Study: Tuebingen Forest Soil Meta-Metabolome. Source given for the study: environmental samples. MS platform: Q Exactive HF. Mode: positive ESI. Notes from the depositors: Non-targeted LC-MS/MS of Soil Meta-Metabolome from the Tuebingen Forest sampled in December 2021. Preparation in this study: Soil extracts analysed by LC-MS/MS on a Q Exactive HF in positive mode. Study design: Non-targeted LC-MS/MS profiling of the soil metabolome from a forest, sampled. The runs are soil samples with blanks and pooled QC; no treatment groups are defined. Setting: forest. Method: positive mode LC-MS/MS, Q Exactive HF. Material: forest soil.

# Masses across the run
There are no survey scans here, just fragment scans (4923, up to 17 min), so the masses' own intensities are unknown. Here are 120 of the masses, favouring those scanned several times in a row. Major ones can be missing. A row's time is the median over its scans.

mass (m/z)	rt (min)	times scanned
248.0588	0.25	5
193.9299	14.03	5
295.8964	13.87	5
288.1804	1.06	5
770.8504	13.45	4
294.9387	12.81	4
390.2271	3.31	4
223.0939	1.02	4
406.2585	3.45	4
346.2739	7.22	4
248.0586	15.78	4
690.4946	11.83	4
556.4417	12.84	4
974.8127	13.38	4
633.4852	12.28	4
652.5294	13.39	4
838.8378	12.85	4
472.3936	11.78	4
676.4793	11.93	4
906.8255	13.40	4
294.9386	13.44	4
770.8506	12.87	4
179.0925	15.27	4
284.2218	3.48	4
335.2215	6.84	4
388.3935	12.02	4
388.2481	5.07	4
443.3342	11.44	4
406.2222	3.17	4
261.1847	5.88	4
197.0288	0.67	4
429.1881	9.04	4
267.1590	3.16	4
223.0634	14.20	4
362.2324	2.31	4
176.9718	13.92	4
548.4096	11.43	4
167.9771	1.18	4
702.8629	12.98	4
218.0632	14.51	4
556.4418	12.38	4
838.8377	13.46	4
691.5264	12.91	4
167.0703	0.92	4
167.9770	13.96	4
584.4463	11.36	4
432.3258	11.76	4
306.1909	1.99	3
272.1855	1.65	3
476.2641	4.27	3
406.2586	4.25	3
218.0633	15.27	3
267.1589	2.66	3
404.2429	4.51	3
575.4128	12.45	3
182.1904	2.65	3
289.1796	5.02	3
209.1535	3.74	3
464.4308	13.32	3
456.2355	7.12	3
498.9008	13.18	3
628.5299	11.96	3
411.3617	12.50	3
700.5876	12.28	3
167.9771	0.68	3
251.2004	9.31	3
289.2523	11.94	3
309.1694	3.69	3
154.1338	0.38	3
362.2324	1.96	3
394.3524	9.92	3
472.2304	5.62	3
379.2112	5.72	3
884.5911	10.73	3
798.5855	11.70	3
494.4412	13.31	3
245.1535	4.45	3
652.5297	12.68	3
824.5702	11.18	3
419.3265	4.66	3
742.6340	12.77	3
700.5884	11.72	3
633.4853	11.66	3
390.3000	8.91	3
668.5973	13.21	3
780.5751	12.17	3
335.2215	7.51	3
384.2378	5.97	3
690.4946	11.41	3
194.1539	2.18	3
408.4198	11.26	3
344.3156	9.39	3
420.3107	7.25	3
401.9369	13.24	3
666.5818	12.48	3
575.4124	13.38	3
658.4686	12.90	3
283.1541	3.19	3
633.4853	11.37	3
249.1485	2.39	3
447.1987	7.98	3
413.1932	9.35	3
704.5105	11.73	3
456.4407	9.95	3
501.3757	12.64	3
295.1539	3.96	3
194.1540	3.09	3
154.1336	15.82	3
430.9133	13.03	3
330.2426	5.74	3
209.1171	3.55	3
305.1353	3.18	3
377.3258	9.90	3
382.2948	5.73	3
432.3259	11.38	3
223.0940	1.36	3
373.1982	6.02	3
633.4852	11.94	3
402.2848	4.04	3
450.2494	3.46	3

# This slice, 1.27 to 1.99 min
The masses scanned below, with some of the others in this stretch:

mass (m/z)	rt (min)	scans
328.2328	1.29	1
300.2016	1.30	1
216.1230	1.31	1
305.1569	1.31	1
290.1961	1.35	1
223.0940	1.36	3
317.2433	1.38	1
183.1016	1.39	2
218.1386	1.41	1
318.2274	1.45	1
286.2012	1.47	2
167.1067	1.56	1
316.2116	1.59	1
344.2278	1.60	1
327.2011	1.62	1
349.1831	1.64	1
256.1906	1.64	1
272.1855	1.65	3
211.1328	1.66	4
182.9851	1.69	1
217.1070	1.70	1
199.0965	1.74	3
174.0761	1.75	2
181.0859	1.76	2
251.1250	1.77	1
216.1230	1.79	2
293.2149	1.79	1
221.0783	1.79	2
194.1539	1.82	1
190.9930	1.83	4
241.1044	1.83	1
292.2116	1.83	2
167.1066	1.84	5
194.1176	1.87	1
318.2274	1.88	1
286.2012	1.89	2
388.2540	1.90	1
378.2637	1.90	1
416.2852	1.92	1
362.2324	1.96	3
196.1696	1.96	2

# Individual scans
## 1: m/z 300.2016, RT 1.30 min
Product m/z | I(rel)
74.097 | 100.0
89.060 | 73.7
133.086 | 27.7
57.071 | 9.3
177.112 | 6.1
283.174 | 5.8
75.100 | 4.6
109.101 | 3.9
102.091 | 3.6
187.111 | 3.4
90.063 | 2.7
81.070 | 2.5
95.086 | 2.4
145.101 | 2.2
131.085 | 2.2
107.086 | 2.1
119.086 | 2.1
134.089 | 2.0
Ion formula C12H30NO7+; adduct and structure open. Class: Organooxygen compounds.
Peaks: 57.071: C4H9+ | 89.060: C4H9O2+

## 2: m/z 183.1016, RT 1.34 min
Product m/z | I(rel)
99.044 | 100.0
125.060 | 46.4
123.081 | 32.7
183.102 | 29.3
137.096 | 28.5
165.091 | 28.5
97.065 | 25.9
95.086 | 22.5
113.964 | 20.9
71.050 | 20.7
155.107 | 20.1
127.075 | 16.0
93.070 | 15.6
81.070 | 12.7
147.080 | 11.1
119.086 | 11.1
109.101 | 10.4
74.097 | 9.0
Ion formula C10H15O3+; adduct and structure open.
Peaks: 71.050: C4H7O+ | 81.070: C6H9+ | 93.070: C7H9+ (loss of C3H6O3) | 95.086: C7H11+ (loss of C3H4O3) | 97.065: C6H9O+ (loss of C4H6O2) | 99.044: C5H7O2+ (loss of C5H8O) | 109.101: C8H13+ (loss of C2H2O3) | 119.086: C9H11+ (loss of CH2O2 + H2O) | 123.081: C8H11O+ (loss of C2H4O2) | 125.060: C7H9O2+ (loss of C3H6O) | 127.075: C7H11O2+ (loss of C3H4O) | 137.096: C9H13O+ (loss of CH2O2) | 155.107: C9H15O2+ (loss of CO) | 165.091: C10H13O2+ (loss of H2O) | 183.102: C10H15O3+ (precursor)

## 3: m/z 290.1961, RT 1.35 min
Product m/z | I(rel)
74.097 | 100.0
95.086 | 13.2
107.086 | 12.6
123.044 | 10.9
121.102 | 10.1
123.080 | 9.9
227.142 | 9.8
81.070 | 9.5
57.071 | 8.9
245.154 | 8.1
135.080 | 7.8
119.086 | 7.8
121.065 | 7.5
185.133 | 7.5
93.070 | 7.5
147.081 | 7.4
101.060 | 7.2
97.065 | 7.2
Ion formula C14H28NO5+; adduct and structure open. A better scan would help confirm this.
Peaks: 57.071: C4H9+ | 74.097: C4H12N+ | 81.070: C6H9+ | 93.070: C7H9+ | 95.086: C7H11+ | 97.065: C6H9O+ | 101.060: C5H9O2+ | 107.086: C8H11+ | 119.086: C9H11+ | 121.065: C8H9O+ | 123.044: C7H7O2+ | 123.080: C8H11O+ | 135.080: C9H11O+

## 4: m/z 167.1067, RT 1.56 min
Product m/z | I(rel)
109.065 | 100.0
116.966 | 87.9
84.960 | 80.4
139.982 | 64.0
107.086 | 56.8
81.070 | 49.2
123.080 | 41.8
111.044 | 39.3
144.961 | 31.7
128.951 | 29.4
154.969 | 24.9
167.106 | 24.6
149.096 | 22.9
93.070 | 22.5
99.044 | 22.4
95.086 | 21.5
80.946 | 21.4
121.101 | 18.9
Ion C10H15O2+, likely [M+H]+ of C10H14O2; structure open.
Peaks: 81.070: C6H9+ (loss of C4H6O2) | 93.070: C7H9+ (loss of C3H6O2) | 95.086: C7H11+ (loss of C3H4O2) | 99.044: C5H7O2+ (loss of C5H8) | 107.086: C8H11+ (loss of C2H4O2) | 109.065: C7H9O+ (loss of C3H6O) | 111.044: C6H7O2+ (loss of C4H8) | 123.080: C8H11O+ (loss of C2H4O) | 149.096: C10H13O+ (loss of H2O) | 167.106: C10H15O2+ (precursor)

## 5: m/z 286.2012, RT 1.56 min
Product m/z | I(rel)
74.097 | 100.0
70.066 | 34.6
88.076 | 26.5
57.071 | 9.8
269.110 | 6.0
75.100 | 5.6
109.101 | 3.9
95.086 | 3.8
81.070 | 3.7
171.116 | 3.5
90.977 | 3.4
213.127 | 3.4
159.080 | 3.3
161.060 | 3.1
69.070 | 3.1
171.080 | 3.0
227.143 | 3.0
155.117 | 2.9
Ion formula C15H28NO4+; adduct and structure open.
Peaks: 57.071: C4H9+

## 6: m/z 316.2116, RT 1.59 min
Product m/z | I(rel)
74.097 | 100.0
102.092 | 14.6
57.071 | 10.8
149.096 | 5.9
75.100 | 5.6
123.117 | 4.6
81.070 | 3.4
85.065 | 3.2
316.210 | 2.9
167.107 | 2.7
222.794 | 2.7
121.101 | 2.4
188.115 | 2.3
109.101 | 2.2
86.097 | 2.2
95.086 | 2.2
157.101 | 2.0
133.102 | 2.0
Ion formula C16H30NO5+; adduct and structure open.
Peaks: 57.071: C4H9+ | 74.097: C4H12N+ | 102.092: C5H12NO+ | 149.096: C10H13O+ | 316.210: C16H30NO5+ (precursor)

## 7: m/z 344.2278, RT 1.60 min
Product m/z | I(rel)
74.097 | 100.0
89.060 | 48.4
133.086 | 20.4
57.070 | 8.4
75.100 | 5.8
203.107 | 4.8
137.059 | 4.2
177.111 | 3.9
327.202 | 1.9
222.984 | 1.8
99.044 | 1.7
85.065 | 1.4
Ion formula C14H34NO8+; adduct and structure open. Class: Organooxygen compounds.
Peaks: 57.070: C4H9+ | 89.060: C4H9O2+ | 137.059: C8H9O2+

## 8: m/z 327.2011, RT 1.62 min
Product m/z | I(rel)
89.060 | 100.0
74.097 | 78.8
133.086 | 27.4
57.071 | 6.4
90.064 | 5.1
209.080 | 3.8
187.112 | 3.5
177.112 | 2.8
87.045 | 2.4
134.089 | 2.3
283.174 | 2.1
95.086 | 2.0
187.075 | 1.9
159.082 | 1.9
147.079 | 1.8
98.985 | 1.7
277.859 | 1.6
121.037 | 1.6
C14H30O8, seen as [M+H]+; assigned to heptaethylene glycol, OCCOCCOCCOCCOCCOCCOCCO. Class: Organooxygen compounds.
Peaks: 57.071: C4H9+ | 89.060: C4H9O2+ (piece *CCOCCO)
Ranked candidates for C14H30O8 [M+H]+: heptaethylene glycol, OCCOCCOCCOCCOCCOCCOCCO (0.95) | something else (0.05)

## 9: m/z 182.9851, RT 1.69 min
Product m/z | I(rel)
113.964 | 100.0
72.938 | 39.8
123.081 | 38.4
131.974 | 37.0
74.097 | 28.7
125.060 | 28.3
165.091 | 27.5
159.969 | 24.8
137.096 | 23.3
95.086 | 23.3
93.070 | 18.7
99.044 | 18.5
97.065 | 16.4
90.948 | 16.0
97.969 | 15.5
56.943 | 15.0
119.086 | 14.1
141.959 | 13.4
Likely inorganic or metal-containing ion. A better scan would help confirm this.

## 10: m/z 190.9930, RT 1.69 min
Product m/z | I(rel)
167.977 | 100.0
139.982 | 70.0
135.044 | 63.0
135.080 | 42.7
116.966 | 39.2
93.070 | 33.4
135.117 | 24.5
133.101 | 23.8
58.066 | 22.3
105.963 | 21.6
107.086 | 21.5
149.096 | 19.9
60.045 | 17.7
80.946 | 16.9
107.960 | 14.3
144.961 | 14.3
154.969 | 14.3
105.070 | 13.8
Likely inorganic or metal-containing ion.

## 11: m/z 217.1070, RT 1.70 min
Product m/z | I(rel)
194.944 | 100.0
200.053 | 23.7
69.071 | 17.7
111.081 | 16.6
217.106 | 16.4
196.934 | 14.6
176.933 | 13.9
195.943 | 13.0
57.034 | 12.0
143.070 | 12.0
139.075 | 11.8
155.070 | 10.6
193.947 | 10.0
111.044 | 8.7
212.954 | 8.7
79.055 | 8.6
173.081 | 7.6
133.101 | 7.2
Ion formula C10H17O5+; adduct and structure open. A better scan would help confirm this. Much of the strong signal is not assigned to this ion.

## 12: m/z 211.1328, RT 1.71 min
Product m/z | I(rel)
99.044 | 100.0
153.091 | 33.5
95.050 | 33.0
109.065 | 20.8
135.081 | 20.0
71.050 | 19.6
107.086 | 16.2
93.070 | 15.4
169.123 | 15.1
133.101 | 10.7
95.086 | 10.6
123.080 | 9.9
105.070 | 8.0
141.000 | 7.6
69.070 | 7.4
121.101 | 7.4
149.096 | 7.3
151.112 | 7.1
Ion formula C12H19O3+; adduct and structure open.
Peaks: 69.070: C5H9+ | 71.050: C4H7O+ | 93.070: C7H9+ | 95.050: C6H7O+ | 95.086: C7H11+ | 99.044: C5H7O2+ | 105.070: C8H9+ | 107.086: C8H11+ | 109.065: C7H9O+ | 123.080: C8H11O+ (loss of C4H8O2) | 135.081: C9H11O+ (loss of C3H8O2) | 149.096: C10H13O+ (loss of C2H6O2) | 151.112: C10H15O+ (loss of C2H4O2) | 153.091: C9H13O2+ (loss of C3H6O) | 169.123: C10H17O2+ (loss of C2H2O)

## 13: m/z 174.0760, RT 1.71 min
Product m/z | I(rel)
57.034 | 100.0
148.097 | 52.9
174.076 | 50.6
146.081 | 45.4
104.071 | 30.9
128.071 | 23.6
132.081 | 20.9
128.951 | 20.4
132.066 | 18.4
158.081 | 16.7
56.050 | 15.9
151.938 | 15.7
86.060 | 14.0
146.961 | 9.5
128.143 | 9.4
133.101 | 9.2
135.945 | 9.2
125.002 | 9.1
Ion formula C7H12NO4+; adduct and structure open.
Peaks: 56.050: C3H6N+ | 57.034: C3H5O+ | 86.060: C4H8NO+ (loss of C3H4O3) | 104.071: C4H10NO2+ (loss of C3H2O2) | 128.071: C6H10NO2+ (loss of CH2O2) | 132.066: C5H10NO3+ (loss of C2H2O) | 146.081: C6H12NO3+ (loss of CO) | 174.076: C7H12NO4+ (precursor)

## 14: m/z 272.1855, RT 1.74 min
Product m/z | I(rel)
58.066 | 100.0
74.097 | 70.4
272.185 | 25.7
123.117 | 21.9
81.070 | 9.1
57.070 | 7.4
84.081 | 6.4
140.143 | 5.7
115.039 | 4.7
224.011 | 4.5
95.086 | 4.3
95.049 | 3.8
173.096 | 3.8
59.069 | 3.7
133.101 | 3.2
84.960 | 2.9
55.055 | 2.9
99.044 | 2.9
Ion C14H26NO4+, likely [M+H]+ of C14H25NO4; structure open.
Peaks: 57.070: C4H9+ | 58.066: C3H8N+ | 74.097: C4H12N+ | 81.070: C6H9+ | 84.081: C5H10N+ | 95.086: C7H11+ | 115.039: C5H7O3+ | 140.143: C9H18N+ | 272.185: C14H26NO4+ (precursor)
Ranked candidates for C14H25NO4 [M+H]+: CC1(C)CC(OC(=O)CCCC(=O)O)CC(C)(C)N1 (0.41) | COC(=O)CCC(=O)OC1CC(C)(C)NC(C)(C)C1 (0.19) | CC(CC(=O)OC1CC(C)(C)NC(C)(C)C1)C(=O)O (0.04) | something else (0.36)

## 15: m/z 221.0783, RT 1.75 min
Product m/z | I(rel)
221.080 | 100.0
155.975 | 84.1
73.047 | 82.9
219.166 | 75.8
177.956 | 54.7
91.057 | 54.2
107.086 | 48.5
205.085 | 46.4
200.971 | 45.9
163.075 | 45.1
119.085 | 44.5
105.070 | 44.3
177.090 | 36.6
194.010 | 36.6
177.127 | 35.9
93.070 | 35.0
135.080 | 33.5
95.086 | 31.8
Ion formula C10H14NaO4+; adduct and structure open. This ion alone may not settle the call.
Peaks: 93.070: C7H9+ | 95.086: C7H11+ | 105.070: C8H9+ | 107.086: C8H11+ | 119.085: C9H11+ | 135.080: C9H11O+ (loss of CH3NaO3) | 163.075: C10H11O2+ | 221.080: C10H14NaO4+ (precursor)

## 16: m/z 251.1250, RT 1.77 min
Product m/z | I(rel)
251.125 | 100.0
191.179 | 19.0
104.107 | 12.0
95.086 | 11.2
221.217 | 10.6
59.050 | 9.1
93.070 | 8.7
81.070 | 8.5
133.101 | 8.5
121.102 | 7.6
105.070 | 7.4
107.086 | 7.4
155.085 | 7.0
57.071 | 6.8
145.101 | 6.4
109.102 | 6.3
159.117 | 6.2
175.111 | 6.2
Tentative composition C12H20NaO4+. This ion alone may not settle the call.
Peaks: 57.071: C4H9+ | 59.050: C3H7O+ | 81.070: C6H9+ | 93.070: C7H9+ | 95.086: C7H11+ | 105.070: C8H9+ | 107.086: C8H11+ | 109.102: C8H13+ | 155.085: C12H11+ | 251.125: C12H20NaO4+ (precursor)

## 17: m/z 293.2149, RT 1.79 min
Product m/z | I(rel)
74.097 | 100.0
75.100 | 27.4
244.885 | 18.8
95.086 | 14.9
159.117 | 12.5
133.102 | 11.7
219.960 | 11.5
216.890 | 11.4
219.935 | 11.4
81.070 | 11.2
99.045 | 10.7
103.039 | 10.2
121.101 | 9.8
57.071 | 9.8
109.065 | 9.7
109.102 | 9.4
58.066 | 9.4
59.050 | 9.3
Tentative composition C14H30NO5+. The selected precursor is its M+1 isotope peak.

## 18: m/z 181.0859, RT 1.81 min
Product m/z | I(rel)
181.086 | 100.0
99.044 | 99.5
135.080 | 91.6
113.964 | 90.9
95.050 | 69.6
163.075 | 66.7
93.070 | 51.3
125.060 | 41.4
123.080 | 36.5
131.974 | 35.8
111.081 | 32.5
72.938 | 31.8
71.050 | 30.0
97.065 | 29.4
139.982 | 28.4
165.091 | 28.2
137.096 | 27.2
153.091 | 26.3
Ion formula C10H13O3+; adduct and structure open.
Peaks: 71.050: C4H7O+ | 93.070: C7H9+ (loss of C3H4O3) | 95.050: C6H7O+ (loss of C4H6O2) | 97.065: C6H9O+ (loss of C4H4O2) | 99.044: C5H7O2+ (loss of C5H6O) | 111.081: C7H11O+ (loss of C3H2O2) | 123.080: C8H11O+ (loss of C2H2O2) | 125.060: C7H9O2+ (loss of C3H4O) | 135.080: C9H11O+ (loss of CH2O2) | 137.096: C9H13O+ (loss of CO2) | 153.091: C9H13O2+ (loss of CO) | 163.075: C10H11O2+ (loss of H2O) | 181.086: C10H13O3+ (precursor)

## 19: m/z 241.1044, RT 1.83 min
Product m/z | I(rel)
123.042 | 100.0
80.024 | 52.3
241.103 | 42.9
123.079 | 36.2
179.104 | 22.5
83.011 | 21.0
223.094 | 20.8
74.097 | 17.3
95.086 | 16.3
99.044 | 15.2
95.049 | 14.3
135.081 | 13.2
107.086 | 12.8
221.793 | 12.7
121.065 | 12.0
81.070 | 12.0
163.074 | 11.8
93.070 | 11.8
Losses from the precursor: H2O to 223.094. Fragments with one fitting formula: 99.044 C5H7O2+, 95.086 C7H11+, 81.070 C6H9+. Formula: undetermined. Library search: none.

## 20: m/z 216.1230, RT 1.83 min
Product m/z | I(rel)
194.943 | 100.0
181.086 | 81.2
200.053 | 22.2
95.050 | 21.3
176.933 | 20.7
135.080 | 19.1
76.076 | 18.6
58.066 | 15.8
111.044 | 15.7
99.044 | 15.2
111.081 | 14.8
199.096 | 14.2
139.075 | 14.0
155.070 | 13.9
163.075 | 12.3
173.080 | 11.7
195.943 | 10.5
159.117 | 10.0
Ion C10H18NO4+, likely [M+NH4]+ of C10H14O4; structure open.
Peaks: 95.050: C6H7O+ | 99.044: C5H7O2+ | 111.044: C6H7O2+ | 111.081: C7H11O+ | 135.080: C9H11O+ | 139.075: C8H11O2+ (loss of C2H7NO2) | 155.070: C8H11O3+ (loss of C2H7NO) | 163.075: C10H11O2+ (loss of 2 H2O + NH3) | 173.080: C8H13O4+ (loss of C2H5N) | 181.086: C10H13O3+ (loss of H2O + NH3)

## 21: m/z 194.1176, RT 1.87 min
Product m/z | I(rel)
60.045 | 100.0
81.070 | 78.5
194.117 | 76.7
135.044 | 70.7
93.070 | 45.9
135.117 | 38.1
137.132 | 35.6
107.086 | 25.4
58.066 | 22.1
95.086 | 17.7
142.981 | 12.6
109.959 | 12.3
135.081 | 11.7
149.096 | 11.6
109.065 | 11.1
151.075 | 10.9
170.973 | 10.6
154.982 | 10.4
Tentative composition C11H16NO2+.
Peaks: 81.070: C6H9+ | 93.070: C7H9+ | 95.086: C7H11+ (loss of C4H5NO2) | 107.086: C8H11+ (loss of C3H5NO2) | 109.065: C7H9O+ (loss of C4H7NO) | 135.044: C8H7O2+ (loss of C3H9N) | 135.081: C9H11O+ (loss of C2H5NO) | 149.096: C10H13O+ (loss of CH3NO) | 151.075: C9H11O2+ (loss of C2H5N) | 194.117: C11H16NO2+ (precursor)

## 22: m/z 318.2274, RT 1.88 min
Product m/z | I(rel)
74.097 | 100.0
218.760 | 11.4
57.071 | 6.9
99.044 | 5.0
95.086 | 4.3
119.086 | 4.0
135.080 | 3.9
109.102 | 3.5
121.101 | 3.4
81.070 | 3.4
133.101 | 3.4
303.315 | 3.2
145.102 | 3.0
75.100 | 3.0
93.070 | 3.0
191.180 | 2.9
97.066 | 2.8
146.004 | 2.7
Tentative composition C16H32NO5+.
Peaks: 57.071: C4H9+ | 74.097: C4H12N+ | 95.086: C7H11+ | 99.044: C5H7O2+ | 119.086: C9H11+

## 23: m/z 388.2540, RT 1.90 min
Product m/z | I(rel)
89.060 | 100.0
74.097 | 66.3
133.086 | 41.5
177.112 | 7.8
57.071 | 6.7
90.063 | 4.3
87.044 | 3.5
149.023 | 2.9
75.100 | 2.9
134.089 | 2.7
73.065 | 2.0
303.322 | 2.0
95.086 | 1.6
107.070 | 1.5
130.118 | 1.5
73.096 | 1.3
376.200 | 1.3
Ion formula C16H38NO9+; adduct and structure open. Class: Organooxygen compounds.
Peaks: 57.071: C4H9+ | 89.060: C4H9O2+ | 177.112: C8H17O4+

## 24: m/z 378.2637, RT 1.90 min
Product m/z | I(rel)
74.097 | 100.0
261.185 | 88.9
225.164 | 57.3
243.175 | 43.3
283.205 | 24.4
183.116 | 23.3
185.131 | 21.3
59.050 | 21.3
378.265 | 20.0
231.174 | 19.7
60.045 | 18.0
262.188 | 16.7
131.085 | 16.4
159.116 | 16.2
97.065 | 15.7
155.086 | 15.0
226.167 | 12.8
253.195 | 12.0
Ion formula C22H36NO4+; adduct and structure open.
Peaks: 59.050: C3H7O+ | 97.065: C6H9O+ | 155.086: C12H11+ | 183.116: C14H15+ | 231.174: C16H23O+ | 243.175: C17H23O+ | 253.195: C19H25+ | 261.185: C17H25O2+ | 283.205: C20H27O+ | 378.265: C22H36NO4+ (precursor)

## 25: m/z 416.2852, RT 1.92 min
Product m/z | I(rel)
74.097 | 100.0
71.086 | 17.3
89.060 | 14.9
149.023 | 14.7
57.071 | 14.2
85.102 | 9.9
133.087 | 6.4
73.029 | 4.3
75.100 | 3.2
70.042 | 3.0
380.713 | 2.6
Fragments with one fitting formula: 149.023 C8H5O3+, 89.060 C4H9O2+, 85.102 C6H13+, 74.097 C4H12N+, 71.086 C5H11+. Formula: undetermined. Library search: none.

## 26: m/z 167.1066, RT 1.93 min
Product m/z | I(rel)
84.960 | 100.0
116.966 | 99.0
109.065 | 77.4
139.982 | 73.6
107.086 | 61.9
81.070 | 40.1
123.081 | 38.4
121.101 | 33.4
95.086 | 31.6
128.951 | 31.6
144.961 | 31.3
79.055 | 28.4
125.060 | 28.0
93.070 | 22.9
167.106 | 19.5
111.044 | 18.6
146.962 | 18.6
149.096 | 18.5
Losses from the precursor: H2O to 149.096, C3H6 to 125.060, C4H8 to 111.044, C2H4O2 to 107.086. Fragments with one fitting formula: 149.096 C10H13O+, 125.060 C7H9O2+, 123.081 C8H11O+, 111.044 C6H7O2+, 109.065 C7H9O+, 107.086 C8H11+, 95.086 C7H11+, 93.070 C7H9+, 81.070 C6H9+. Formula: undetermined. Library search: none.

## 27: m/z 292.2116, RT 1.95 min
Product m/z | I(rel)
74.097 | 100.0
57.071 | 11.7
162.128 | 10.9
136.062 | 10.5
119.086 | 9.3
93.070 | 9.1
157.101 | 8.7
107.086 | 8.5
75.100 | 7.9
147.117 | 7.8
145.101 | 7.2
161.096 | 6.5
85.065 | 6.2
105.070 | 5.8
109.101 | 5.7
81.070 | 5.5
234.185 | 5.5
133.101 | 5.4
Tentative composition C14H30NO5+.
Peaks: 57.071: C4H9+ | 74.097: C4H12N+ | 81.070: C6H9+ | 85.065: C5H9O+ | 93.070: C7H9+ | 105.070: C8H9+ | 107.086: C8H11+ | 109.101: C8H13+ | 119.086: C9H11+ | 161.096: C11H13O+ | 162.128: C11H16N+

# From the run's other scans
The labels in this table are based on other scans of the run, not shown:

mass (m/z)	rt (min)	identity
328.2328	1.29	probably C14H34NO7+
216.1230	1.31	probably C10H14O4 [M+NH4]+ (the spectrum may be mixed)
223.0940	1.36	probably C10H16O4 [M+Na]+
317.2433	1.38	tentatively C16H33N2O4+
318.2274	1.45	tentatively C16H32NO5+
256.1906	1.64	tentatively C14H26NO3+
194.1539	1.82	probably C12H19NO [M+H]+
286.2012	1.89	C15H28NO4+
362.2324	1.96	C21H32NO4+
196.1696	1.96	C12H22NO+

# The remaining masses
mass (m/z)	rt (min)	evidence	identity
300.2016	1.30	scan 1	C12H30NO7+
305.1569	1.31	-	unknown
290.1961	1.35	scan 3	probably C14H28NO5+
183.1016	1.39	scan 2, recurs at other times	C10H15O3+ (perhaps background, or a peak's tail)
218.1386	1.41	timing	probably [M+NH4]+ of the molecule that gives 223.0940 (C10H16O4)
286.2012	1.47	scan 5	C15H28NO4+
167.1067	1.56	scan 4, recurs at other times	probably C10H14O2 [M+H]+ (perhaps background, or a peak's tail)
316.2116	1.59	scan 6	C16H30NO5+
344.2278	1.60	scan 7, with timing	probably [M+NH4]+ of the molecule that gives 327.2011 (heptaethylene glycol), usually a lab contaminant
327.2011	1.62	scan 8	heptaethylene glycol, C14H30O8 [M+H]+, usually a lab contaminant
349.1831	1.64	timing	probably [M+Na]+ of the molecule that gives 327.2011 (heptaethylene glycol), usually a lab contaminant
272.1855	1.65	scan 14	probably C14H25NO4 [M+H]+
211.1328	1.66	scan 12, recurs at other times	C12H19O3+ (perhaps background, or a peak's tail)
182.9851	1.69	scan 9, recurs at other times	probably an inorganic or metal-containing ion (perhaps background, or a peak's tail)
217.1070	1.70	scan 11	probably C10H17O5+ (the spectrum may be mixed)
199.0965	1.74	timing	probably [M+H]+ of the molecule that gives 216.1230 (C10H14O4)
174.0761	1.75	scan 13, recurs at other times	C7H12NO4+ (perhaps background, or a peak's tail)
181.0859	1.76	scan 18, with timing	probably [M+H-H2O]+ of the molecule that gives 216.1230 (C10H14O4)
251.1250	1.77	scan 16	tentatively C12H20NaO4+
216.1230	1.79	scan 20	probably C10H14O4 [M+NH4]+
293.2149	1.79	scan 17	perhaps an isotope peak of C14H30NO5+
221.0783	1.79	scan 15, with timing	probably [M+Na]+ of the molecule that gives 216.1230 (C10H14O4)
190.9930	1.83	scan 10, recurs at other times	probably an inorganic or metal-containing ion (perhaps background, or a peak's tail)
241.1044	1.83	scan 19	unknown
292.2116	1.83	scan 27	tentatively C14H30NO5+
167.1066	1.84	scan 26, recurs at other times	unknown (perhaps background, or a peak's tail)
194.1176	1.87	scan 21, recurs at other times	tentatively C11H16NO2+ (perhaps background, or a peak's tail)
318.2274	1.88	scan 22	tentatively C16H32NO5+
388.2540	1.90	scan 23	C16H38NO9+
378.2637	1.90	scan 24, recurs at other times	C22H36NO4+ (perhaps background, or a peak's tail)
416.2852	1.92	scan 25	unknown

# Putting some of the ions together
- At 1.36 min, 2 masses probably come from one molecule, C10H16O4: 223.0940 [M+Na]+ and 218.1386 [M+NH4]+.
- At 1.62 min, 3 masses probably come from one molecule, heptaethylene glycol (C14H30O8), usually a lab contaminant: 327.2011 [M+H]+, 349.1831 [M+Na]+ and 344.2278 [M+NH4]+.
- At 1.79 min, 4 masses probably come from one molecule, C10H14O4: 216.1230 [M+NH4]+, 199.0965 [M+H]+, 221.0783 [M+Na]+ and 181.0859 [M+H-H2O]+.